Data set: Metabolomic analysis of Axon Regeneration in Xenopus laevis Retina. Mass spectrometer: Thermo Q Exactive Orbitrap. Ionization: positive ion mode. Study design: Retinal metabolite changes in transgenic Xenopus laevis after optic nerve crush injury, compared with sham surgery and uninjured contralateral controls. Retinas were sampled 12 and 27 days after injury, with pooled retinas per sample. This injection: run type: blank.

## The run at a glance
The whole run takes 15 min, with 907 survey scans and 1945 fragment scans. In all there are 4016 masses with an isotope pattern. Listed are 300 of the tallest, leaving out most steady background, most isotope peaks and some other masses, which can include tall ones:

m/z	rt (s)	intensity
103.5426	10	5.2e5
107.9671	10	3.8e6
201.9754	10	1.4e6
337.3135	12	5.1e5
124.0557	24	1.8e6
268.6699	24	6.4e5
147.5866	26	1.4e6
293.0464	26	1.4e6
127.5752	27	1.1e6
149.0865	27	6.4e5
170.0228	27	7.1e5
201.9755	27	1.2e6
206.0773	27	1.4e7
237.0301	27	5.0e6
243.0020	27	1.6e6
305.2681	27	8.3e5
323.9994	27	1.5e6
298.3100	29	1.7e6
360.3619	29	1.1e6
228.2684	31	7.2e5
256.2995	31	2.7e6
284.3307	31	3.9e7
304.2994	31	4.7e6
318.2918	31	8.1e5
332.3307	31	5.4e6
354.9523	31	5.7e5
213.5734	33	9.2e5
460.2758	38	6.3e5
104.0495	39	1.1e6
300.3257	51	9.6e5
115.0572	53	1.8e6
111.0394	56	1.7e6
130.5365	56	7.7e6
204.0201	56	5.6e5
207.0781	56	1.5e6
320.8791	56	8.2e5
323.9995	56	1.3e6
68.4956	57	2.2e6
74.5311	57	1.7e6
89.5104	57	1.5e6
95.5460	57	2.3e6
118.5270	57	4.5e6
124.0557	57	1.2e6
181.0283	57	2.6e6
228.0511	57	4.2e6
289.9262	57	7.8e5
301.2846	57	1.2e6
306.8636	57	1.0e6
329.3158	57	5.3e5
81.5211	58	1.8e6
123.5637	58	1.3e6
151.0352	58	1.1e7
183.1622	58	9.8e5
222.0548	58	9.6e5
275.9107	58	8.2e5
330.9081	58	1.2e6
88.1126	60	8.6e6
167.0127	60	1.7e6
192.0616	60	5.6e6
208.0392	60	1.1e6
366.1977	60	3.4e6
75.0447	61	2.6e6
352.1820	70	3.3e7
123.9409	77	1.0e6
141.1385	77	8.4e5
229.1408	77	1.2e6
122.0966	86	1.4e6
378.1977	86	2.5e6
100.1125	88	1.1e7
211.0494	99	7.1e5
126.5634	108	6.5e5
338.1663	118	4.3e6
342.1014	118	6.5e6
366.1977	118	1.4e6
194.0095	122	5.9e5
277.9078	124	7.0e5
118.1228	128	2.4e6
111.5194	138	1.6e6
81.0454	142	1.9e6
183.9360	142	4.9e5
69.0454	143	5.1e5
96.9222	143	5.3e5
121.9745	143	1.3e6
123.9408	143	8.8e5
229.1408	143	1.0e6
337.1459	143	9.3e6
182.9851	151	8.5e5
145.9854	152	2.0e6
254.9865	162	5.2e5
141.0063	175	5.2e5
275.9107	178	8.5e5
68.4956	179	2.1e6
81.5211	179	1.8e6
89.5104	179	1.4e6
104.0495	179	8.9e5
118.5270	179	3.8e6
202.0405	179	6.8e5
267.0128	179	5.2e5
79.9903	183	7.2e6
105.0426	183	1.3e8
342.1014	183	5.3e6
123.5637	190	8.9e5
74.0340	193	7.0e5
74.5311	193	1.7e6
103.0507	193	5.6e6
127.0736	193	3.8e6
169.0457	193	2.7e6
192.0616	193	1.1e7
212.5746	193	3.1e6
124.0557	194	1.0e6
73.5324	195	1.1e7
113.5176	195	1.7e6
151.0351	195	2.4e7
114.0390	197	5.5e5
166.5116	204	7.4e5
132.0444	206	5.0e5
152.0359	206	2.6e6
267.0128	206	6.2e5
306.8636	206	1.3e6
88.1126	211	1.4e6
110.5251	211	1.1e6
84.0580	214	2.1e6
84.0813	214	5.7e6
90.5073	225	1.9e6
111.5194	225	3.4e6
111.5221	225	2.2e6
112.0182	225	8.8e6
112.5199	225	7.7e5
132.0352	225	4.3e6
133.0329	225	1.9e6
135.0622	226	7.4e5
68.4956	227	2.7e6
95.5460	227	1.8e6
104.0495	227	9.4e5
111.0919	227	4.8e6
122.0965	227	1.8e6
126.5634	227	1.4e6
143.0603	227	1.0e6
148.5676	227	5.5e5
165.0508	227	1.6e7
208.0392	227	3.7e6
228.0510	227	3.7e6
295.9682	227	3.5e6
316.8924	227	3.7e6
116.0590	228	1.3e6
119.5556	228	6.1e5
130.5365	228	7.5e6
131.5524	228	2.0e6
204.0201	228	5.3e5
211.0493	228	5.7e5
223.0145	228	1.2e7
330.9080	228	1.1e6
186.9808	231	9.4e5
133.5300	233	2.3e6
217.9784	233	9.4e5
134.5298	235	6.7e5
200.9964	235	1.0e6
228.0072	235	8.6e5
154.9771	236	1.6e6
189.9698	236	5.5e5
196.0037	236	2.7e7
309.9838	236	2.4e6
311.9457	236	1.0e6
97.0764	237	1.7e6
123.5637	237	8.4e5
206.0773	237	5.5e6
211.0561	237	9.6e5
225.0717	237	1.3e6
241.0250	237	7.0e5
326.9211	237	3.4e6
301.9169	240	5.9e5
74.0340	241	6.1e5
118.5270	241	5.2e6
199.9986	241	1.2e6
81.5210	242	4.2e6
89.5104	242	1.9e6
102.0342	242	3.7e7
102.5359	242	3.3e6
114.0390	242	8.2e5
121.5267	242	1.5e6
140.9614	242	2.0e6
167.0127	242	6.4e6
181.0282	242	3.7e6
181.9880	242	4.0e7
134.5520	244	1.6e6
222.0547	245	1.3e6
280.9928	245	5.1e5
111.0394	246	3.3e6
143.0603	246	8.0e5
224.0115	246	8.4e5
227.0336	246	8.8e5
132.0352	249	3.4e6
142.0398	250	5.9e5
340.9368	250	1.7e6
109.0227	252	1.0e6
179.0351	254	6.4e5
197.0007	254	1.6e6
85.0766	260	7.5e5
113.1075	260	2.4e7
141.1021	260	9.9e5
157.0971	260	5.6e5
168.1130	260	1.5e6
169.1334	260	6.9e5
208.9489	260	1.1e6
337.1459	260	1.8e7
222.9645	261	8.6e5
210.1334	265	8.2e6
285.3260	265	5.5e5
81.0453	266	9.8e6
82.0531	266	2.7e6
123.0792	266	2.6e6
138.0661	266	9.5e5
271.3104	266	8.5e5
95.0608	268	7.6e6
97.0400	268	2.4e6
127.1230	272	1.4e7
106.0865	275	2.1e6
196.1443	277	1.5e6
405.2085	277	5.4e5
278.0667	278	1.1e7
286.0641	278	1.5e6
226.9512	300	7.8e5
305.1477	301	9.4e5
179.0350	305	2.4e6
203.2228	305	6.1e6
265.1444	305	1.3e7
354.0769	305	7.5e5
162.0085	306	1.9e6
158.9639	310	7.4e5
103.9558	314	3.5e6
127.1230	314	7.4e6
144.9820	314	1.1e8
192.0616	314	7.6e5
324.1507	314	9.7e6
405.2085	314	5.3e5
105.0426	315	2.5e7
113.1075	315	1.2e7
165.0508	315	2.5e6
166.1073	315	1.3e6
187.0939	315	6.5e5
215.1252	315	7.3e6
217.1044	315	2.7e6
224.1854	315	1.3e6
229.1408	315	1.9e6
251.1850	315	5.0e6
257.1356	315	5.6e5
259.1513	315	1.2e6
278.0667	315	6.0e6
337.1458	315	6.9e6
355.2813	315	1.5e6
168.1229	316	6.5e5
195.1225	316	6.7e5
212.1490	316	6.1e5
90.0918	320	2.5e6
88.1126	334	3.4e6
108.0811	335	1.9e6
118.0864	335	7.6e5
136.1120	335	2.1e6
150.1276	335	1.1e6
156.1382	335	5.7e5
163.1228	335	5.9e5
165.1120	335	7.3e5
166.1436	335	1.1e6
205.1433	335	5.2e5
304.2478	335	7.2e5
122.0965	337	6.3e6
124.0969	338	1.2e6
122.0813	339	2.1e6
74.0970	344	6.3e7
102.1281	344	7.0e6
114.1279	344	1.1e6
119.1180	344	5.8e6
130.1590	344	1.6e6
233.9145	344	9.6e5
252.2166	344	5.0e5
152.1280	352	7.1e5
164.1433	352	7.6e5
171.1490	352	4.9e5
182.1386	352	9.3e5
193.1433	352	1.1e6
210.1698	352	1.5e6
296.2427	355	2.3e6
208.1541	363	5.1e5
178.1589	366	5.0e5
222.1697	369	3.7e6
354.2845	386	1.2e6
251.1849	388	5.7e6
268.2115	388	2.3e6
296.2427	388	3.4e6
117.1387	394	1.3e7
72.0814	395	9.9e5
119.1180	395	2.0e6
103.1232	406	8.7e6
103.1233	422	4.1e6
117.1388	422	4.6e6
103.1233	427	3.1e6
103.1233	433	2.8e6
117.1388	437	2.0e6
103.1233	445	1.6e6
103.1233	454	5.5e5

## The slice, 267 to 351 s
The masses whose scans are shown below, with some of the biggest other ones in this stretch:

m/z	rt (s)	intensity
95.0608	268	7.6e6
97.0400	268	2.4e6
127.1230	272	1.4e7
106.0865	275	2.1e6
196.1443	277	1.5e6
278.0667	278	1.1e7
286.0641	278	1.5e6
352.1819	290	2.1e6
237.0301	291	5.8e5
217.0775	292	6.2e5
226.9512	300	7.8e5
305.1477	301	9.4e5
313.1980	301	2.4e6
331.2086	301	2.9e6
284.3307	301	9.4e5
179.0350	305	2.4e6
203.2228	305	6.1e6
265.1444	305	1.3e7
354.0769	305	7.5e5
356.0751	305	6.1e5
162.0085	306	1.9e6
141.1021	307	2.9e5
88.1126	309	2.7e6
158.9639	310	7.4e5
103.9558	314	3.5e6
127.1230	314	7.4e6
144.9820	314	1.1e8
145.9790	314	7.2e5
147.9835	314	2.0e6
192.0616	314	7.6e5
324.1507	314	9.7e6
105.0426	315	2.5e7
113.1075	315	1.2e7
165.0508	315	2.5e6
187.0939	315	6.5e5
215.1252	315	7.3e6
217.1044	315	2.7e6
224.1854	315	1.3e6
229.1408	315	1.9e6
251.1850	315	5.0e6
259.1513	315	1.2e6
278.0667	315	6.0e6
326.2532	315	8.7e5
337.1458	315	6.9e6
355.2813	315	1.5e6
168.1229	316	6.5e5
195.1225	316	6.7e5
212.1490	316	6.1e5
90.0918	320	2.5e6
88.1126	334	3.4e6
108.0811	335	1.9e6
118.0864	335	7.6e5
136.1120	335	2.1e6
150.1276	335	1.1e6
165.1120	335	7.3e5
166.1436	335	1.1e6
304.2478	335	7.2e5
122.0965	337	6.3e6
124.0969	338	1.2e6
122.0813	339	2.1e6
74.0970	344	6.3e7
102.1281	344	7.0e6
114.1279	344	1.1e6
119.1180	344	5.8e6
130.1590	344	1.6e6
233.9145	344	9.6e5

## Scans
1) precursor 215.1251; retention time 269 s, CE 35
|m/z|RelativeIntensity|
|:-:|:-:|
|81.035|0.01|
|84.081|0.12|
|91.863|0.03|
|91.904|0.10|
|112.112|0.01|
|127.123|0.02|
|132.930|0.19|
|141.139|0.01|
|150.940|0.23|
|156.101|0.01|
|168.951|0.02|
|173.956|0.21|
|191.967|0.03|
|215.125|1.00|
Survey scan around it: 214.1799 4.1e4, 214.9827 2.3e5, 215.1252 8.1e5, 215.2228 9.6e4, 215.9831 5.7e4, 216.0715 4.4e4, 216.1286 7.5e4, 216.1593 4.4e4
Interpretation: Small ions: 141.139 C8H17N2+, 112.112 C7H14N+.

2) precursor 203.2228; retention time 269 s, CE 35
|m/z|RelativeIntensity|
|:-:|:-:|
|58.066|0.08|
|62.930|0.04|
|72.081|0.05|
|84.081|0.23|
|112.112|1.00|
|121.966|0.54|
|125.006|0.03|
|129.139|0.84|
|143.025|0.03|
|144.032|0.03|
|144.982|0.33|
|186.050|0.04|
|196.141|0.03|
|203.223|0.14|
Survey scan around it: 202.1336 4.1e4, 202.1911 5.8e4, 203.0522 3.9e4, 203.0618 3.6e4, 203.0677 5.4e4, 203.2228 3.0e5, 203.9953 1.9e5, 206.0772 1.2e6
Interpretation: Likely Spermine, NCCCNCCCCNCCCN (C10H26N4, [M+H]+). Much of the strong signal is not assigned to this ion.

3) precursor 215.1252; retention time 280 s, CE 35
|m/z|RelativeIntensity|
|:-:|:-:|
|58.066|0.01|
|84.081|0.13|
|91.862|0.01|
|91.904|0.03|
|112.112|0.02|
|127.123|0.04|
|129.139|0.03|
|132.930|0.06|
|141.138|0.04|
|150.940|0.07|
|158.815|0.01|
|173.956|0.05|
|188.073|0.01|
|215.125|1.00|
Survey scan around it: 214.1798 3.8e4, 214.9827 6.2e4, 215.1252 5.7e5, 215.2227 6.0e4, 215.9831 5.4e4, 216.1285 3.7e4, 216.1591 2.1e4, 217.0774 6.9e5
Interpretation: Small ions: 112.112 C7H14N+.

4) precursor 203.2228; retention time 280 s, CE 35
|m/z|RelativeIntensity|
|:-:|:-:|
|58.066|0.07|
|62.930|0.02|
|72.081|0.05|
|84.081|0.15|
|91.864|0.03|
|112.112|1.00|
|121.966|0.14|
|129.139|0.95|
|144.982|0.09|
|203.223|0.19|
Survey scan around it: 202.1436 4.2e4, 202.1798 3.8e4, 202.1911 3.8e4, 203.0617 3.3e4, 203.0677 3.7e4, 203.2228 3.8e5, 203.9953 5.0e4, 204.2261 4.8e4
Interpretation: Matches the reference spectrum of Spermine. Formula C10H26N4, ion [M+H]+, structure NCCCNCCCCNCCCN. (Organonitrogen compounds).
Fragment ions:
- 203.223 C10H27N4+ precursor
- 129.139 C7H17N2+ (piece *CCCCNCCCN)
- 84.081 C5H10N+
- 72.081 C4H10N+ (C6H17N3 lost)
- 58.066 C3H8N+ (C7H19N3 lost)

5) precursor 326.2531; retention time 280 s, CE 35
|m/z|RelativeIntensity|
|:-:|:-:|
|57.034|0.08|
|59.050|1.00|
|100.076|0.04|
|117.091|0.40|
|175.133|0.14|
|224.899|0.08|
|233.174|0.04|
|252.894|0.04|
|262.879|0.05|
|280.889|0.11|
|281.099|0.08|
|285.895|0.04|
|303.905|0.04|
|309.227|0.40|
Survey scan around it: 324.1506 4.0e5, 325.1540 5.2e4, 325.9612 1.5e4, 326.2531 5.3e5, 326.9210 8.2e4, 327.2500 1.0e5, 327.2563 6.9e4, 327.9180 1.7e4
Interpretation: Likely PPG (5), CC(O)COC(C)COC(C)COC(C)COC(C)CO or a close isomer (C15H32O6, [M+NH4]+). Confidence 0.86. Class: Organooxygen compounds.
Candidates for C15H32O6 [M+NH4]+, with the chance of each:
- PPG (5), CC(O)COC(C)COC(C)COC(C)COC(C)CO, p=34%
- OCCCOCCCOCCCOCCCOCCCO, p=9%
- CC(O)COCC(C)OC(C)COCC(C)OC(C)CO, p=3%
- none of these, p=54%
Fragment ions:
- 175.133 C9H19O3+
- 117.091 C6H13O2+
- 59.050 C3H7O+
- 57.034 C3H5O+

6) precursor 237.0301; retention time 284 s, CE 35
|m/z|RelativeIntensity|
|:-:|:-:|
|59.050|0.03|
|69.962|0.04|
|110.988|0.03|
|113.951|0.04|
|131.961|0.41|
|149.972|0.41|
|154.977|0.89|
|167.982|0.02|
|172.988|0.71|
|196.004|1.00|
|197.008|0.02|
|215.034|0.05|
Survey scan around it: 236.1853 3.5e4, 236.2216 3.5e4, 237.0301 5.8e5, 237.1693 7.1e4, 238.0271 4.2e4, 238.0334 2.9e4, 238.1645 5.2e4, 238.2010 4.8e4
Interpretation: Likely inorganic or metal-containing ion. Confidence 0.80.

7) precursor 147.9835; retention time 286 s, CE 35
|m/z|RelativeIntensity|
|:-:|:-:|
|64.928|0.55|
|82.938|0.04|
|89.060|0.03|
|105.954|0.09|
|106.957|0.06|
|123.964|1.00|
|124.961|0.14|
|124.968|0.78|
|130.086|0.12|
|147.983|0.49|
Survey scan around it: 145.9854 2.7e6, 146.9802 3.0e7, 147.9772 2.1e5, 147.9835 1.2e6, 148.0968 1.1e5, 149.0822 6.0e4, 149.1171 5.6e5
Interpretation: Likely inorganic or metal-containing ion. Confidence 0.80.

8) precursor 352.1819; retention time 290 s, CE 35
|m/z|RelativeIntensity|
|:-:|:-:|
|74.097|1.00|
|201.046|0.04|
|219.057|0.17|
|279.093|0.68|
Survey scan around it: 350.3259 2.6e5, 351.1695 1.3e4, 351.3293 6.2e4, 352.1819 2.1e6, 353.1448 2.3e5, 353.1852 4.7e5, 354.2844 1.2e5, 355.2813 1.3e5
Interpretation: Ranked ion formulas (unconfirmed): C21H23FN3O+ 0.76. If right, neutral C21H22FN3O, [M+H]+. Under C21H23FN3O+: fragments: 279.093 C17H12FN2O+, 201.046 C11H6FN2O+, 74.097 C4H12N+.

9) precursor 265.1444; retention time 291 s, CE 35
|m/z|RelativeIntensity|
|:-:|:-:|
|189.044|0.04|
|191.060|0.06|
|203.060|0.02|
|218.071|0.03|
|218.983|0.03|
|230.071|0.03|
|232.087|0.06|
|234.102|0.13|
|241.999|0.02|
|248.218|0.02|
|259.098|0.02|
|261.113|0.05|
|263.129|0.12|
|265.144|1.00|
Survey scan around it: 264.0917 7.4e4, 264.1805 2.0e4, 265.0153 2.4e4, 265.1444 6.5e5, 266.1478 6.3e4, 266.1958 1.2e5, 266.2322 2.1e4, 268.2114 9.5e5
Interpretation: Probably not a sample metabolite as such: calcium adduct ion, CaC12H26O2Na+. Confidence 0.68.

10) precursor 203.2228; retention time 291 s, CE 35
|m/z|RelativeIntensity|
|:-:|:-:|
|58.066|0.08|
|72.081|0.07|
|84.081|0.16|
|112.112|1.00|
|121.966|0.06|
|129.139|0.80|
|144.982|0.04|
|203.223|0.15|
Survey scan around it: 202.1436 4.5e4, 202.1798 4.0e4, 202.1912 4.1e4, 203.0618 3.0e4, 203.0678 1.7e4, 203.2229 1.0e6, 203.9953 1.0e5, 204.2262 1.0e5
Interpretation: The ion is C10H27N4+.

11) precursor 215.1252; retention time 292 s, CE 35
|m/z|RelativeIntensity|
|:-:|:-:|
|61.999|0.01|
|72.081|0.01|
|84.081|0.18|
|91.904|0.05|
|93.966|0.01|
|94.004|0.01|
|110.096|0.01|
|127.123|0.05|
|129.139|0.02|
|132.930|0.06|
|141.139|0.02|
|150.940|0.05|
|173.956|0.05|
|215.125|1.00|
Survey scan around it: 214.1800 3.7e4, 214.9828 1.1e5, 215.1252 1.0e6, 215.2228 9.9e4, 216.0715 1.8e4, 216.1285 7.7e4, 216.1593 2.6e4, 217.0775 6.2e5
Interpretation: Small ions: 141.139 C8H17N2+, 110.096 C7H12N+.

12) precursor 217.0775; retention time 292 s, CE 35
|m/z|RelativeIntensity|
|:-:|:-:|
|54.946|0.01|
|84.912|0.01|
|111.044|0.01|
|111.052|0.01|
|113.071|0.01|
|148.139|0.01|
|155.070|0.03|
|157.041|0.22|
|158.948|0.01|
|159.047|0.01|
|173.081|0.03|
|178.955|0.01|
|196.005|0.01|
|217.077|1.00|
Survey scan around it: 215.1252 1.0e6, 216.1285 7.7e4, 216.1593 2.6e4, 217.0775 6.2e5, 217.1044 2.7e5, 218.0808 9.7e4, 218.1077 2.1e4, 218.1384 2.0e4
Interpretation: Tentative composition C13H14OP+.

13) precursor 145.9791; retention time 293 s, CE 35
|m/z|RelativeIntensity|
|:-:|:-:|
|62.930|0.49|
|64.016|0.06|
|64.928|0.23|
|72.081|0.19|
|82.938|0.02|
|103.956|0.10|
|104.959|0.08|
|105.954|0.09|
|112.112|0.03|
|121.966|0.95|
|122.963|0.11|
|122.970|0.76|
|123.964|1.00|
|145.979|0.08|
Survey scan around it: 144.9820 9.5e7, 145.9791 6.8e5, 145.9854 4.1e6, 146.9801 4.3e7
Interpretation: Likely inorganic or metal-containing ion. Confidence 0.80. The spectrum may be mixed.

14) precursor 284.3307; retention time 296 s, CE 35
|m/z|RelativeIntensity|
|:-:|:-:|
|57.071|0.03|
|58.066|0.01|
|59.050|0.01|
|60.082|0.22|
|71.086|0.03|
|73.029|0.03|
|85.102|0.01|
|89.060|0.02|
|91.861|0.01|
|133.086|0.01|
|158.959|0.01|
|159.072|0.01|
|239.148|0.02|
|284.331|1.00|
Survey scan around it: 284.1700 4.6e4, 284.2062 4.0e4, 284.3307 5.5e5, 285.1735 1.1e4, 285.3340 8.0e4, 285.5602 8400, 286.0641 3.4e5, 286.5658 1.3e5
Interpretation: The ion is C19H42N+. Confidence 0.98. Class: Organonitrogen compounds. This scan alone may not settle the call.
Fragment ions:
- 284.331 C19H42N+ precursor
- 85.102 C6H13+ (C13H29N lost)
- 71.086 C5H11+
- 60.082 C3H10N+
- 58.066 C3H8N+
- 57.071 C4H9+

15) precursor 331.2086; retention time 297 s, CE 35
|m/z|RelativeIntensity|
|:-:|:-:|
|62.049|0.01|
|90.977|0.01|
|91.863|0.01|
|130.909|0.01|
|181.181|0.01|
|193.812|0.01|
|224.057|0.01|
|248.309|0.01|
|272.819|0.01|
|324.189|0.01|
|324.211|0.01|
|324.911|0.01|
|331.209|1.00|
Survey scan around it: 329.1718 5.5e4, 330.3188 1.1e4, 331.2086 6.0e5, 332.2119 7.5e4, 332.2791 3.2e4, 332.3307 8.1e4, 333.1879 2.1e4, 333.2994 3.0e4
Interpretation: The ion is C15H32NaO6+. Another ion of the same compound would help confirm this.

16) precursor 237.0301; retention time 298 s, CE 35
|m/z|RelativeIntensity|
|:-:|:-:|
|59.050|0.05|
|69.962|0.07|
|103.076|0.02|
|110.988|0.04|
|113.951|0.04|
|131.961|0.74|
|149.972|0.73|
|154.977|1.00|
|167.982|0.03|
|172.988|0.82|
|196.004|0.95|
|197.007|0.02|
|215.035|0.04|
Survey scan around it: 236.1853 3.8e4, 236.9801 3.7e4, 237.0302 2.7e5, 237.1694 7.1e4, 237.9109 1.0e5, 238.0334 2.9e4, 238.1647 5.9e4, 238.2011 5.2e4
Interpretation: Likely inorganic or metal-containing ion. Confidence 0.80.

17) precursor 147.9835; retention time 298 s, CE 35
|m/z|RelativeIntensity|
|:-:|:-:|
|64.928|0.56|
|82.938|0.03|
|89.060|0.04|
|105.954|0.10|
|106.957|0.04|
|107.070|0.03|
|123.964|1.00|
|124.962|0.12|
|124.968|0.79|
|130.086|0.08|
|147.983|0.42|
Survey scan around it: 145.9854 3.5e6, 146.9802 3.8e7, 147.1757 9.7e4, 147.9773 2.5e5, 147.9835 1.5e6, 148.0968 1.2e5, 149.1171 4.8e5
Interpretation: Likely inorganic or metal-containing ion. Confidence 0.80.

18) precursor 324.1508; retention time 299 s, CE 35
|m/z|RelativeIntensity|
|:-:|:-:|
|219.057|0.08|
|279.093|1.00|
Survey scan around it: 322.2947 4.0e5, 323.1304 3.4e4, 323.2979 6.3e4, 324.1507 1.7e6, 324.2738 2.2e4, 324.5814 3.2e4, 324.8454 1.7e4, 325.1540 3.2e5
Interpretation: Tentative composition C20H23NOP+. Confidence 0.59.
Fragment ions:
- 279.093 C18H16OP+ (C2H7N lost)

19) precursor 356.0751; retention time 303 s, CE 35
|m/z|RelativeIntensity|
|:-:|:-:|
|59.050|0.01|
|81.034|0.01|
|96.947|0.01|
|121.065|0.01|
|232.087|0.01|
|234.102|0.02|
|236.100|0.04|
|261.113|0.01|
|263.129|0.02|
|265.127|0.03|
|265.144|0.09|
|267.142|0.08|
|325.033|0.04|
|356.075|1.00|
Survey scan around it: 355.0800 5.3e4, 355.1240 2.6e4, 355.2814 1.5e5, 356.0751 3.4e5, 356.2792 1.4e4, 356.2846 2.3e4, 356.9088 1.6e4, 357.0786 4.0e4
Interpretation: Precursor loses CH5N to 325.033. Small ions: 121.065 C8H9O+, 81.034 C5H5O+.

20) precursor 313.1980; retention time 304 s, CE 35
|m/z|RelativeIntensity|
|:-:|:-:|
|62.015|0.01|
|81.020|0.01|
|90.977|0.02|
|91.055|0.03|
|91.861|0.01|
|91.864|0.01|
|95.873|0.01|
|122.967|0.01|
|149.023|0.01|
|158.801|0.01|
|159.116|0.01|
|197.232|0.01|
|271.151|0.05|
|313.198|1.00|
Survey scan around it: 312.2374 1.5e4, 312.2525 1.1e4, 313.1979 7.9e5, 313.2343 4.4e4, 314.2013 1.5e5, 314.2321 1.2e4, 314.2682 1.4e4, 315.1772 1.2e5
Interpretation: The ion is C15H30NaO5+. Another ion of the same compound would help confirm this.

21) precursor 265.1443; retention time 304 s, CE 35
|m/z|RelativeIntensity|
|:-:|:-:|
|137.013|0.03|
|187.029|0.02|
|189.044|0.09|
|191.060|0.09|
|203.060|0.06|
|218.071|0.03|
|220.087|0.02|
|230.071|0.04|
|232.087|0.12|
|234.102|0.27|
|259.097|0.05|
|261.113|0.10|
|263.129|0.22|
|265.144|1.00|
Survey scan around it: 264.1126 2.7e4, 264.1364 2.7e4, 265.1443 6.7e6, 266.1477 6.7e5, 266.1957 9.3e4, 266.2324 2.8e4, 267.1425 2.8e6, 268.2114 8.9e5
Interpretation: Probably not a sample metabolite as such: calcium adduct ion, CaC12H26O2Na+. Confidence 0.68.

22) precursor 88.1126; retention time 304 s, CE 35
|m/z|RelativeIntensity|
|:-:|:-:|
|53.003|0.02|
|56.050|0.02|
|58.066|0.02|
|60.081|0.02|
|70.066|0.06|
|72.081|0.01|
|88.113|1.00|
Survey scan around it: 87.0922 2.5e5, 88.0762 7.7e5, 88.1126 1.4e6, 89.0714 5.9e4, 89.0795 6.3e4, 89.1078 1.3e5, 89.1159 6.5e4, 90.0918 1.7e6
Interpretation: Precursor loses C2H4 to 60.081. Small ions: 72.081 C4H10N+.

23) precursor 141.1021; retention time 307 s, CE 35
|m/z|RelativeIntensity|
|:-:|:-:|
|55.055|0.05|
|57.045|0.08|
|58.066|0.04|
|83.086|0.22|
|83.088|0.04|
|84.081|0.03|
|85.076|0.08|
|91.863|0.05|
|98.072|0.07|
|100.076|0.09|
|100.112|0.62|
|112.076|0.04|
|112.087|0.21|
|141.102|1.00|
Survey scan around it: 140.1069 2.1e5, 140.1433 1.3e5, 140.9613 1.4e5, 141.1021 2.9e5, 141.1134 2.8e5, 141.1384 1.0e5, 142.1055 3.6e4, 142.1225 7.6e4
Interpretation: Tentative composition C7H13N2O+. The spectrum may be mixed.

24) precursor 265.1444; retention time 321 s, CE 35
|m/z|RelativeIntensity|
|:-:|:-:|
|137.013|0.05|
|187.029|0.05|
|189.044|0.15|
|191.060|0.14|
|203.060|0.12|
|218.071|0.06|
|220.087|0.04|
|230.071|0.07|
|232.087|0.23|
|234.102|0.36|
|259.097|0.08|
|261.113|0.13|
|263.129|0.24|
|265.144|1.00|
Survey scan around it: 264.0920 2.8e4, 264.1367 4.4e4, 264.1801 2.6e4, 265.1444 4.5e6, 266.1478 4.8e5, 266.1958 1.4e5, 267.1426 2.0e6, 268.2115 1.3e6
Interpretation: Probably not a sample metabolite as such: calcium adduct ion, CaC12H26O2Na+. Confidence 0.68.

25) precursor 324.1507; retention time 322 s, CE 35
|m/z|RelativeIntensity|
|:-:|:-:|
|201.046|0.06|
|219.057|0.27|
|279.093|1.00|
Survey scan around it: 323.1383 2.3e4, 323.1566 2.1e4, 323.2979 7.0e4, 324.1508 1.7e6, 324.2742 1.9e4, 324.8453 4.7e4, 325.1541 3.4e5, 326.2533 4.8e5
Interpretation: Tentative composition C20H23NOP+. Confidence 0.59.
Fragment ions:
- 279.093 C18H16OP+ (C2H7N lost)
- 201.046 C12H10OP+ (C8H13N lost)

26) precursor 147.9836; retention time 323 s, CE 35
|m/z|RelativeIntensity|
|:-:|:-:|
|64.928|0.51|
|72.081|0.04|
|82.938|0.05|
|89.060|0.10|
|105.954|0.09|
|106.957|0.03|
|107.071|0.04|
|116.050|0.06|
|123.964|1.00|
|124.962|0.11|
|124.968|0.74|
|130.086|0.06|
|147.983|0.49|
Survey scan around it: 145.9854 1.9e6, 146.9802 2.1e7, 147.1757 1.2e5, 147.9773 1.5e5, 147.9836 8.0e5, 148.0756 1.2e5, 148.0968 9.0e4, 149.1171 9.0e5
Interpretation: Likely inorganic or metal-containing ion. Confidence 0.80.

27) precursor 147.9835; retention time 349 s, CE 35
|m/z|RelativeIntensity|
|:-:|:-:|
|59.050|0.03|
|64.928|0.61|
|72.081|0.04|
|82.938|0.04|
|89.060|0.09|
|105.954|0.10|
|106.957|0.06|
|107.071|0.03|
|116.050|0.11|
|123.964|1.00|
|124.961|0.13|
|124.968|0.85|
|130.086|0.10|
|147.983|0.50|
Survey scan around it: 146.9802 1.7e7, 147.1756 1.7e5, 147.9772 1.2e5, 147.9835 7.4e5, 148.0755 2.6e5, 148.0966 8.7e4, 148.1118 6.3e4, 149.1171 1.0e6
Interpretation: Likely inorganic or metal-containing ion. Confidence 0.80.

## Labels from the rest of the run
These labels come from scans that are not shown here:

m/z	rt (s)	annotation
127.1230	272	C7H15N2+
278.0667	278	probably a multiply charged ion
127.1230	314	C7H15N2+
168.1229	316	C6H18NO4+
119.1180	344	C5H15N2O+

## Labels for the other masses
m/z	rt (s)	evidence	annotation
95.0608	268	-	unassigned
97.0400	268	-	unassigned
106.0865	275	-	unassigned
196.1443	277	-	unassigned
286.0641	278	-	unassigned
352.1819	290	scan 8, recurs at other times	unassigned (perhaps background, or a peak's tail)
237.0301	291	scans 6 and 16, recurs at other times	probably an inorganic or metal-containing ion (perhaps background, or a peak's tail)
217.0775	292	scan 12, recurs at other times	tentatively C13H14OP+ (perhaps background, or a peak's tail)
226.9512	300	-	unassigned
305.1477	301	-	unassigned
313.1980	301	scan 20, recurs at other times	probably C15H30NaO5+ (perhaps background, or a peak's tail)
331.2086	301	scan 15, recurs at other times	probably C15H32NaO6+ (perhaps background, or a peak's tail)
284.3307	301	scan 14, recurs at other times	probably C19H42N+ (perhaps background, or a peak's tail)
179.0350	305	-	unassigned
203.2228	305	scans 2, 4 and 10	likely Spermine, C10H26N4 [M+H]+ (the spectrum may be mixed)
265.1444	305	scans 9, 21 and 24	probably a calcium adduct ion
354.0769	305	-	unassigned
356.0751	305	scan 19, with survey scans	probably an isotope peak of 354.0769
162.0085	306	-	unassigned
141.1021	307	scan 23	tentatively C7H13N2O+ (the spectrum may be mixed)
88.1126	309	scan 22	unassigned
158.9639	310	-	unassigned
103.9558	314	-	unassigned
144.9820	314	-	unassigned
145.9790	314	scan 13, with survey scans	probably an isotope peak of 144.9820
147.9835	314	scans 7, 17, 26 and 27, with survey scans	probably an isotope peak of 144.9820
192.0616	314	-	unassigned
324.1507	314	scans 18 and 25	tentatively C20H23NOP+
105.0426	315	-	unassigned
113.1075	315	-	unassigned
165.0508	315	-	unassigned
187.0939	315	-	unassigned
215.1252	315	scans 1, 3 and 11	unassigned
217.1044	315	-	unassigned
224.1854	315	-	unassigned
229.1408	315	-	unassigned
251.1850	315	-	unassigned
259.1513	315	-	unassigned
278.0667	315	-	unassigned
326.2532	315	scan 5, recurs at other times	likely PPG (5) or an isomer, C15H32O6 [M+NH4]+, usually a lab contaminant (perhaps background, or a peak's tail)
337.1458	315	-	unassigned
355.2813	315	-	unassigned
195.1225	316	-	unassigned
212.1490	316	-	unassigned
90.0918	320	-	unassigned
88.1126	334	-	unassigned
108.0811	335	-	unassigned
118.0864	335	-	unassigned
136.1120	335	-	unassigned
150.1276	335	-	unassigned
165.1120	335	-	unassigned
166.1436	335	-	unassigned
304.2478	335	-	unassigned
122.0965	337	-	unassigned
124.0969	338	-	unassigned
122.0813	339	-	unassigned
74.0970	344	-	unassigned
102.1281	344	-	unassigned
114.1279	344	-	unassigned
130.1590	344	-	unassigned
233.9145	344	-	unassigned